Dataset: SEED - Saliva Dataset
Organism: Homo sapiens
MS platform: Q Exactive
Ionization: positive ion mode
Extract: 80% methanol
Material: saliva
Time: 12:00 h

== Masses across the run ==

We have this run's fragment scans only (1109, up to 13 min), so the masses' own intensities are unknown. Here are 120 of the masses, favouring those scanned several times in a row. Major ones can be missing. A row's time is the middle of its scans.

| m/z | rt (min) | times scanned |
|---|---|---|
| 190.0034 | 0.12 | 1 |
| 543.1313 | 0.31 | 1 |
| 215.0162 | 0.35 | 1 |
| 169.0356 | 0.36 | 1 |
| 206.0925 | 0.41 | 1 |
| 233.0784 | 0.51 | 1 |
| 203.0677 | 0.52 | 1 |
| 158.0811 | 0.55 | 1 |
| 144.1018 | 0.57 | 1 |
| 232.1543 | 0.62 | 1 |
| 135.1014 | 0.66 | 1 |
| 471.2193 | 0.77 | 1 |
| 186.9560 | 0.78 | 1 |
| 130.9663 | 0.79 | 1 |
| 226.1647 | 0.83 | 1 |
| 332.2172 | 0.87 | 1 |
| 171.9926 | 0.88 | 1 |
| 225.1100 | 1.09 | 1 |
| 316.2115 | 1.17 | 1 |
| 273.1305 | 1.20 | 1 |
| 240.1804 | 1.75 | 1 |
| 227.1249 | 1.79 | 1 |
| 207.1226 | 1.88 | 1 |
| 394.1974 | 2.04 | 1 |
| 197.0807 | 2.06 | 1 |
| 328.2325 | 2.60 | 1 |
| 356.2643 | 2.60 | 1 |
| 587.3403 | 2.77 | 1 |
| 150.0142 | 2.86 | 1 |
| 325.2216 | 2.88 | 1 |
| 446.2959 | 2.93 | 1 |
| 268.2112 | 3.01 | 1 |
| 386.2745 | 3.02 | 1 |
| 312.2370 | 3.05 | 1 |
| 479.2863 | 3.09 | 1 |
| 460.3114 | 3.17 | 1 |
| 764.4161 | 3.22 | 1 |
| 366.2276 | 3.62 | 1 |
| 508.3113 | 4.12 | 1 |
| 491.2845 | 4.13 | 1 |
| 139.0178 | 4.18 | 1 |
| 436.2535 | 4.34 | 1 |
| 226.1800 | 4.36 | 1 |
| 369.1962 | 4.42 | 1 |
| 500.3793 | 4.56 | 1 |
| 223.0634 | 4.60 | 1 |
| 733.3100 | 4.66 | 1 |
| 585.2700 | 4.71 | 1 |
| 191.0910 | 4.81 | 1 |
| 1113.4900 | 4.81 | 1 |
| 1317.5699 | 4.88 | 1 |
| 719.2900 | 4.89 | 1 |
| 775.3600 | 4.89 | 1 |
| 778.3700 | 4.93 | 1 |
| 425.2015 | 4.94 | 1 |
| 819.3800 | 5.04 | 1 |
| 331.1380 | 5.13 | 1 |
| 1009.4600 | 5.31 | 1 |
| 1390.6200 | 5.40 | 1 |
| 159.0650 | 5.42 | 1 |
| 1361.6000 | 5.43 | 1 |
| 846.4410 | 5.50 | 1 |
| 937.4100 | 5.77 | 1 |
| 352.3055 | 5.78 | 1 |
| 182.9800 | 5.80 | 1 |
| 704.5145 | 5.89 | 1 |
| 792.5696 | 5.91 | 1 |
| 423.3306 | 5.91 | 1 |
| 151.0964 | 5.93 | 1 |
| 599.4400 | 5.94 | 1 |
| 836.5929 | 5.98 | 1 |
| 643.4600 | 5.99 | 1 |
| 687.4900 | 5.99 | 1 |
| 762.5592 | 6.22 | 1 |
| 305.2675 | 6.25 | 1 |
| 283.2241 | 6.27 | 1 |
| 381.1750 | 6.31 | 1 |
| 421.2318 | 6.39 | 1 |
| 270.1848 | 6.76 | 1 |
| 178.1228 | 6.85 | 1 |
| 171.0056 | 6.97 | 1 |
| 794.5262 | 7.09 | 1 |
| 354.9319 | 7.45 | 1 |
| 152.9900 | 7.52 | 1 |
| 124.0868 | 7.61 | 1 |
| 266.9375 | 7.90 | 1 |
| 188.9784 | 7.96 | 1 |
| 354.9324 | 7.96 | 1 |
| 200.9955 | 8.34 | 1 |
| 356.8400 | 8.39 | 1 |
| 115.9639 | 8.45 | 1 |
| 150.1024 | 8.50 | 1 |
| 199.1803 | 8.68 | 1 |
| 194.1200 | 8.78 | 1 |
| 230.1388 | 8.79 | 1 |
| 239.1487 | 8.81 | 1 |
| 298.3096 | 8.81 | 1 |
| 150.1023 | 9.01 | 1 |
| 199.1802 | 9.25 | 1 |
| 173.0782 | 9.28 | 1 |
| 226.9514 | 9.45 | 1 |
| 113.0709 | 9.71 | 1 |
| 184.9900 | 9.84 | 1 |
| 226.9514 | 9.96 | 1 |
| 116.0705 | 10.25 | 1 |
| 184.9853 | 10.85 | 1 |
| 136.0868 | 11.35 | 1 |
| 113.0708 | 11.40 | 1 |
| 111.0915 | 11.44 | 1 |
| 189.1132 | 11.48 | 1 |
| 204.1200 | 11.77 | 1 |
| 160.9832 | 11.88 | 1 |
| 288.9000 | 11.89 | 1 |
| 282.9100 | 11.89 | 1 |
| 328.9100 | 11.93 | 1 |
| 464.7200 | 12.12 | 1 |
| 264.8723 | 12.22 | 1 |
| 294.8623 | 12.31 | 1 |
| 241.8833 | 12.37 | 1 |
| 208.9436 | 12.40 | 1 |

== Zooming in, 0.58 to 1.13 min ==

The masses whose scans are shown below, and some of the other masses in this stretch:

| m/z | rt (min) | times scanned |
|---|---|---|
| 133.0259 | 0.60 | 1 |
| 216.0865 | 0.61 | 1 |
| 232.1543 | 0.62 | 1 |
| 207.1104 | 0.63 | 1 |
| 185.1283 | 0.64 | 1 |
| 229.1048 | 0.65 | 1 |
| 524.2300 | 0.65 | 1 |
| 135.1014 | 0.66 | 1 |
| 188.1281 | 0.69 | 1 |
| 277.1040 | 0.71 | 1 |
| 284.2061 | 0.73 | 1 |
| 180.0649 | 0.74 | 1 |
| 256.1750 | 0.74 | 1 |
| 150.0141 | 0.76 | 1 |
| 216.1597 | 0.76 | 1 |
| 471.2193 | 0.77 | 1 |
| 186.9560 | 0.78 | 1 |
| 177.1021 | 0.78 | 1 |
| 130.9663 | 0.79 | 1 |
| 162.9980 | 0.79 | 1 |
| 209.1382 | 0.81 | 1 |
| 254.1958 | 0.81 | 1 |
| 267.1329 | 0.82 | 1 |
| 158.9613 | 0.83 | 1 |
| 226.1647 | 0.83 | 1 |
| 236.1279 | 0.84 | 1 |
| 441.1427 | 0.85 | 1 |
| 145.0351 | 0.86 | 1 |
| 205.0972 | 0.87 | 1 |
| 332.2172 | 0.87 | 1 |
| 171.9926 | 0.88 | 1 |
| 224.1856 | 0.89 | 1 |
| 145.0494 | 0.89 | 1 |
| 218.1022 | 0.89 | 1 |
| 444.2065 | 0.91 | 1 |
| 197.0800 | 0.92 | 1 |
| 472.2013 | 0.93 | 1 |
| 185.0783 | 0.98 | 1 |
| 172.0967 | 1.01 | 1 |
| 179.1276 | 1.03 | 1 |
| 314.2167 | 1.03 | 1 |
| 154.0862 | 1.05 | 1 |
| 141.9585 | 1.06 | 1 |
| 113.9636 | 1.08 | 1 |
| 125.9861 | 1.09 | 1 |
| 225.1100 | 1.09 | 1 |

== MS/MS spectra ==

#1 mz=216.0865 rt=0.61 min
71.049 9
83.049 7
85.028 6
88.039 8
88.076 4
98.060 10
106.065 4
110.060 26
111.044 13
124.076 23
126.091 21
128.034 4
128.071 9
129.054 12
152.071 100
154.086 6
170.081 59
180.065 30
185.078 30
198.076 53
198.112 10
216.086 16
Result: Ion C9H14NO5+, likely [M+H]+ of C9H13NO5; structure open. Likely class: Carboxylic acids and derivatives.

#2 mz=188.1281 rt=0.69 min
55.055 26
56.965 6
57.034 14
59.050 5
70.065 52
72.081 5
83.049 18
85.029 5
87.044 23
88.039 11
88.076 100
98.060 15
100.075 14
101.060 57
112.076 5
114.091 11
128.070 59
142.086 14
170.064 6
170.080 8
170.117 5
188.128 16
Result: Tentative composition C9H18NO3+. Another ion of the same compound would help confirm this.

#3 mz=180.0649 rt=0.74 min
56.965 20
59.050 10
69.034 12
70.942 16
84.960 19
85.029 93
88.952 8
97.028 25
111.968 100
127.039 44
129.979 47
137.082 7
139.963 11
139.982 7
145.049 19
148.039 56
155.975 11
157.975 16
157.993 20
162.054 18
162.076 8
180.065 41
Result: Losses from the precursor: H2O to 162.054, CH4O to 148.039. Fragments with one fitting formula: 127.039 C6H7O3+, 97.028 C5H5O2+, 85.029 C4H5O2+, 69.034 C4H5O+, 59.050 C3H7O+. Formula: undetermined. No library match.

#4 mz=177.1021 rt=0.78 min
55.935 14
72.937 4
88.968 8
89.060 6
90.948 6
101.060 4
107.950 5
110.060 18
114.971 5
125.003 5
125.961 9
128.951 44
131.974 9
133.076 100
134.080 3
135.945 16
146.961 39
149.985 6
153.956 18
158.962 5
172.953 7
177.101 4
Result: Ion C10H13N2O+, likely [M+H]+ of C10H12N2O; structure open. Much of the strong signal is not assigned to this ion.

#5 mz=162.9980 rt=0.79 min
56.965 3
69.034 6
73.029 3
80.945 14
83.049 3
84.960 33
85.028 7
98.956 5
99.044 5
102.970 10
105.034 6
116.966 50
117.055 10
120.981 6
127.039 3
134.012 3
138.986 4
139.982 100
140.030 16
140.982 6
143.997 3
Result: Reads as inorganic or metal-containing ion. A better scan would help confirm this.

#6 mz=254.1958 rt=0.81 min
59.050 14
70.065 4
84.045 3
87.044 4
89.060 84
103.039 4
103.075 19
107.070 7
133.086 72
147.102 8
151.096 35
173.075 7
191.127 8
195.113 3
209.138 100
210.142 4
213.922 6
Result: Losses from the precursor: C2H7N to 209.138. Ion C11H28NO5+, likely [M+NH4]+ of C11H24O5; structure open. Likely class: Organooxygen compounds.
Structure candidates for C11H24O5 [M+NH4]+, most likely first:
15% 2-[2-[2-(1-ethoxypropan-2-yloxy)ethoxy]ethoxy]ethanol, CCOCC(C)OCCOCCOCCO
7% CCOC(C)COCCOCCOCCO (in silico)
78% other

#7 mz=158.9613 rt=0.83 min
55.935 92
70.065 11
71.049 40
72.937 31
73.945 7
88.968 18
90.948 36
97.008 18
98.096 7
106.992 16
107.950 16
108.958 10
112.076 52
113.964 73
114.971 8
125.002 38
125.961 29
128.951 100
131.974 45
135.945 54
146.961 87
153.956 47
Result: Reads as inorganic or metal-containing ion.

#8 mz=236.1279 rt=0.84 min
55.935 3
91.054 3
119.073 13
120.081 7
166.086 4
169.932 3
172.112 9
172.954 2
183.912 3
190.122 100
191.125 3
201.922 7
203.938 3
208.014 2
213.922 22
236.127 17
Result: Ion C13H18NO3+, likely [M+H]+ of C13H17NO3; structure open. Likely class: Carboxylic acids and derivatives.
Structure candidates for C13H17NO3 [M+H]+, most likely first:
19% CC(=O)C(C)NC(Cc1ccccc1)C(=O)O (in silico)
81% other

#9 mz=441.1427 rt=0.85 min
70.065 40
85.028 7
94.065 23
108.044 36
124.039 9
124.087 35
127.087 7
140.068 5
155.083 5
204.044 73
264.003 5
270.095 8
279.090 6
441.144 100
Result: Tentatively Cc1cc(C)nc(NS(=O)(=O)c2ccc(NC3OC(CO)C(O)C(O)C3O)cc2)n1 (C18H24N4O7S, [M+H]+). Likely class: Benzene and substituted derivatives.
Structure candidates for C18H24N4O7S [M+H]+, most likely first:
68% Cc1cc(C)nc(NS(=O)(=O)c2ccc(NC3OC(CO)C(O)C(O)C3O)cc2)n1
32% other

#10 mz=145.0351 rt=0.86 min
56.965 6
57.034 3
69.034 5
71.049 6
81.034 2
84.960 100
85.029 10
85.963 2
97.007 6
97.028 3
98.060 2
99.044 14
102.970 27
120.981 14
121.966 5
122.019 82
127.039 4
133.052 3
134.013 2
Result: Fragments with one fitting formula: 99.044 C5H7O2+, 85.029 C4H5O2+. Formula: undetermined. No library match.

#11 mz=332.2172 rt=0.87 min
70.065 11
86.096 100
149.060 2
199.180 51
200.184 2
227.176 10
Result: Ion C15H30N3O5+, likely [M+H]+ of C15H29N3O5; structure open. Likely class: Polypeptides.
Structure candidates for C15H29N3O5 [M+H]+, most likely first:
9% Ile-Ile-Ser, CCC(C)C(N)C(=O)NC(C(=O)NC(CO)C(=O)O)C(C)CC
8% Ile-Leu-Ser, CCC(C)C(N)C(=O)NC(CC(C)C)C(=O)NC(CO)C(=O)O
7% Leu-Ile-Ser, CCC(C)C(NC(=O)C(N)CC(C)C)C(=O)NC(CO)C(=O)O
5% Leu-Leu-Ser, CC(C)CC(N)C(=O)NC(CC(C)C)C(=O)NC(CO)C(=O)O
71% other

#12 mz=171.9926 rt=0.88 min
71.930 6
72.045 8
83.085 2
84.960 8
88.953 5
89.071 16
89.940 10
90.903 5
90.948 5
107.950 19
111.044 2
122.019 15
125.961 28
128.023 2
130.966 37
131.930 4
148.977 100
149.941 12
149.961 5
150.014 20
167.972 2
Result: Reads as inorganic or metal-containing ion.

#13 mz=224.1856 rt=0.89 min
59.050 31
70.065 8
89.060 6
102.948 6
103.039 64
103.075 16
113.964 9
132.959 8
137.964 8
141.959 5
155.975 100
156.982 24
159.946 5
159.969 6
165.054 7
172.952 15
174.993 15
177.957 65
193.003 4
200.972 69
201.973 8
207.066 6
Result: Tentative composition C10H26NO4+. A better scan would help confirm this. Much of the strong signal is not assigned to this ion.

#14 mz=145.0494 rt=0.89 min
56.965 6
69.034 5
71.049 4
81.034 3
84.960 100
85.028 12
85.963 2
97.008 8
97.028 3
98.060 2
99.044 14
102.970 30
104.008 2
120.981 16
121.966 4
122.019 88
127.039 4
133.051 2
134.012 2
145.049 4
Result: Losses from the precursor: CH2O2 to 99.044, C2H4O2 to 85.028. Tentative composition C6H9O4+. Much of the strong signal is not assigned to this ion.

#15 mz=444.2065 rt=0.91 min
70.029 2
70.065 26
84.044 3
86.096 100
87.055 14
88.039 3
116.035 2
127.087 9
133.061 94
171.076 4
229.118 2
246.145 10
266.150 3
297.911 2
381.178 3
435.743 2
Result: Ion C18H30N5O8+, likely [M+H]+ of C18H29N5O8; structure open.
Structure candidates for C18H29N5O8 [M+H]+, most likely first:
16% CC(C)CC(NC(=O)C(CO)NC(=O)C1CCC(=O)N1)C(=O)NC(CC(N)=O)C(=O)O (in silico)
84% other

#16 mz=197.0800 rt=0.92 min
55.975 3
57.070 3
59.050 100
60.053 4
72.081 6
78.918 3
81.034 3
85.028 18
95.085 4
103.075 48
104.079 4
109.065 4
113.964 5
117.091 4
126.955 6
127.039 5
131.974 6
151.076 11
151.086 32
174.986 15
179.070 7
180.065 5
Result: Losses from the precursor: CH2O2 to 151.076. Tentative composition C10H13O4+.

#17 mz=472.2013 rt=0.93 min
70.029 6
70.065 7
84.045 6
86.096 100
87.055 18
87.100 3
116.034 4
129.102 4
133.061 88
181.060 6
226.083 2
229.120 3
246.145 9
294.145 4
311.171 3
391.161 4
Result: Tentative composition C19H30N5O9+.
Structure candidates for C19H29N5O9 [M+H]+, most likely first:
15% CC(C)CC(NC(=O)C(CC(=O)O)NC(=O)C1CCC(=O)N1)C(=O)NC(CC(N)=O)C(=O)O (in silico)
85% other

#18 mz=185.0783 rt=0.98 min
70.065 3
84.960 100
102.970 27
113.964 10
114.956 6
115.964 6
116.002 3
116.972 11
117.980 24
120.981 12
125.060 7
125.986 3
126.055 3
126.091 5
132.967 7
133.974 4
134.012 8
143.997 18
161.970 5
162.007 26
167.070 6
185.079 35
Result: Reads as inorganic or metal-containing ion.

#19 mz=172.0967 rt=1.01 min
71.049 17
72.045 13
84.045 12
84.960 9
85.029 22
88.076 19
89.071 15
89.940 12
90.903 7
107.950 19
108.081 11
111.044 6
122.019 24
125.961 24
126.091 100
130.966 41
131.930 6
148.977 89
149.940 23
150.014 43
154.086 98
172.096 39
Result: Losses from the precursor: H2O to 154.086, CH2O2 to 126.091, CH2O2 + H2O to 108.081. Ion C8H14NO3+, likely [M+H]+ of C8H13NO3; structure open.

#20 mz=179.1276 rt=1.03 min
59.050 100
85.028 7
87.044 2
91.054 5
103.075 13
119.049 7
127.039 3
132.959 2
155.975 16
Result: Ion C8H19O4+, likely [M+H]+ of C8H18O4; structure open. Likely class: Organooxygen compounds. A better scan would help confirm this.

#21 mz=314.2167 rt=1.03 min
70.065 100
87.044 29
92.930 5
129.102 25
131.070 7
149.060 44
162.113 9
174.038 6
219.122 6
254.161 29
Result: Fragments with one fitting formula: 129.102 C6H13N2O+, 87.044 C4H7O2+, 70.065 C4H8N+. Possible markers: 70.065 (proline immonium). Formula: undetermined. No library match.

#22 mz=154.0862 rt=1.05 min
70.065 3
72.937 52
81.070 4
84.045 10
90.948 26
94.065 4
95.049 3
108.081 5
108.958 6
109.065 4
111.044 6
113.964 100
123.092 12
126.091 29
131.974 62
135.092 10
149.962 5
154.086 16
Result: Comes out with scan 19, and the two masses fit one molecule, C8H13NO3, as [M+H]+ there and [M+H-H2O]+ here. That would make the ion C8H12NO2+.

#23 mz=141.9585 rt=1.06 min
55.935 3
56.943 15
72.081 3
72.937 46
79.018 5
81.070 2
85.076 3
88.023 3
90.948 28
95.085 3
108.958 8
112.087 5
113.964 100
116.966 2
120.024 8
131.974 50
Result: Reads as inorganic or metal-containing ion.

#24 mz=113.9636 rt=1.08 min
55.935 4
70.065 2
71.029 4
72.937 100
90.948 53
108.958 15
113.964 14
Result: Probably not a sample metabolite as such: iron adduct ion, FeC2H4NO+.

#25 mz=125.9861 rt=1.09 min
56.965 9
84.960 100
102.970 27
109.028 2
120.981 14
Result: Probably not a sample metabolite as such: calcium adduct ion, CaC3H4NO2+.

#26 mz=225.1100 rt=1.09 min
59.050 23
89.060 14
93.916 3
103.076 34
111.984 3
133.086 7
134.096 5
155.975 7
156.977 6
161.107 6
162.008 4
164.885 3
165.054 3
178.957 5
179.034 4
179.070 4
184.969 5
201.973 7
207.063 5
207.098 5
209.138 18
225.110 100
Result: Tentative composition C10H18NaO4+. The call may need more than this one scan.

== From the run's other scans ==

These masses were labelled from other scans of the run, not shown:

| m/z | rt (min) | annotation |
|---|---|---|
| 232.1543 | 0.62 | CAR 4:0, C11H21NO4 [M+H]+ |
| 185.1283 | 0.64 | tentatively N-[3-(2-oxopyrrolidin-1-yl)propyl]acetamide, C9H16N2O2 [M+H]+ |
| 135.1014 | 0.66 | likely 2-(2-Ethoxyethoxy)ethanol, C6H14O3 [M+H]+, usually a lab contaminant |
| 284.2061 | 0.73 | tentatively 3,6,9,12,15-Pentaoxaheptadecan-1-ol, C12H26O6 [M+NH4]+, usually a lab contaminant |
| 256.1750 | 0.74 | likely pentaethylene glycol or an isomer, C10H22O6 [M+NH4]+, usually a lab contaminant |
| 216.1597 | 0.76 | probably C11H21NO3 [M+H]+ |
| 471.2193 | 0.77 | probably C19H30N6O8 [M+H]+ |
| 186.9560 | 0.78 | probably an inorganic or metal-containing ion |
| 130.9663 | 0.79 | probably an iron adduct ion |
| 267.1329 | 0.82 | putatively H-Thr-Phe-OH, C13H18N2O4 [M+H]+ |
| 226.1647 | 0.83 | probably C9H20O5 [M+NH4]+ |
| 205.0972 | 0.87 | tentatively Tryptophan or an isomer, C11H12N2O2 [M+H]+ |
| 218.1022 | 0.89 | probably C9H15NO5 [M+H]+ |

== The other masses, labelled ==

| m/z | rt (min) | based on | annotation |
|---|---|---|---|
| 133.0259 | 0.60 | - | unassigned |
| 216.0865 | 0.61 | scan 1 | probably C9H13NO5 [M+H]+ |
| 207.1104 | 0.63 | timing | probably [M+Na]+ of the molecule that gives 185.1283 (tentatively N-[3-(2-oxopyrrolidin-1-yl)propyl]acetamide) |
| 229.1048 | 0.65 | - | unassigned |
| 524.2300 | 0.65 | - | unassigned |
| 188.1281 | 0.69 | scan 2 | tentatively C9H18NO3+ |
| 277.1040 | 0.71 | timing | probably [M+K]+ of the molecule that gives 256.1750 (likely pentaethylene glycol or an isomer), usually a lab contaminant |
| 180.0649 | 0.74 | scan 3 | unassigned |
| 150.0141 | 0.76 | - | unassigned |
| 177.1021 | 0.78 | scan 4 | probably C10H12N2O [M+H]+ (the spectrum may be mixed) |
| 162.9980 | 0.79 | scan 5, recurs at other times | probably an inorganic or metal-containing ion (perhaps background, or a peak's tail) |
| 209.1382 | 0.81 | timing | probably [M+H]+ of the molecule that gives 226.1647 (C9H20O5) |
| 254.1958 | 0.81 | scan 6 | probably C11H24O5 [M+NH4]+ |
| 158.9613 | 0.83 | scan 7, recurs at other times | probably an inorganic or metal-containing ion (perhaps background, or a peak's tail) |
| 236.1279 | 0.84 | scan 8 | probably C13H17NO3 [M+H]+ |
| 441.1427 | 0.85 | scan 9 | tentatively Cc1cc(C)nc(NS(=O)(=O)c2ccc(NC3OC(CO)C(O)C(O)C3O)cc2)n1, C18H24N4O7S [M+H]+ |
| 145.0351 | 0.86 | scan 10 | unassigned |
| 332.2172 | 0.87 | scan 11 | probably C15H29N3O5 [M+H]+ |
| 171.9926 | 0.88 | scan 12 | probably an inorganic or metal-containing ion |
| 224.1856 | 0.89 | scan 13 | tentatively C10H26NO4+ (the spectrum may be mixed) |
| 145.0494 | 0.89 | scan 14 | tentatively C6H9O4+ (the spectrum may be mixed) |
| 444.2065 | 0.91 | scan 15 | probably C18H29N5O8 [M+H]+ |
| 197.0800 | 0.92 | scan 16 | tentatively C10H13O4+ |
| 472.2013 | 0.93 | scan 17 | tentatively C19H30N5O9+ |
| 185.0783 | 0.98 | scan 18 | probably an inorganic or metal-containing ion |
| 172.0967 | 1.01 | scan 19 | probably C8H13NO3 [M+H]+ |
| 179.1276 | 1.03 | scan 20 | probably C8H18O4 [M+H]+ |
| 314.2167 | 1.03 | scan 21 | unassigned |
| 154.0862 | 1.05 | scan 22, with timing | probably [M+H-H2O]+ of the molecule that gives 172.0967 (C8H13NO3) |
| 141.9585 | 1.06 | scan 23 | probably an inorganic or metal-containing ion |
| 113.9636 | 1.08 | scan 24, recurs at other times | probably an iron adduct ion (perhaps background, or a peak's tail) |
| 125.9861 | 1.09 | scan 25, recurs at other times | probably a calcium adduct ion (perhaps background, or a peak's tail) |
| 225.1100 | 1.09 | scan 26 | tentatively C10H18NaO4+ |

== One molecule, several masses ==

- At 0.64 min, 2 masses probably come from one molecule, tentatively N-[3-(2-oxopyrrolidin-1-yl)propyl]acetamide (C9H16N2O2): 185.1283 [M+H]+ and 207.1104 [M+Na]+.
- At 0.74 min, 2 masses probably come from one molecule, likely pentaethylene glycol or an isomer (C10H22O6), usually a lab contaminant: 256.1750 [M+NH4]+ and 277.1040 [M+K]+.
- At 0.83 min, 2 masses probably come from one molecule, C9H20O5: 226.1647 [M+NH4]+ and 209.1382 [M+H]+.
- At 1.01 min, 2 masses probably come from one molecule, C8H13NO3: 172.0967 [M+H]+ and 154.0862 [M+H-H2O]+.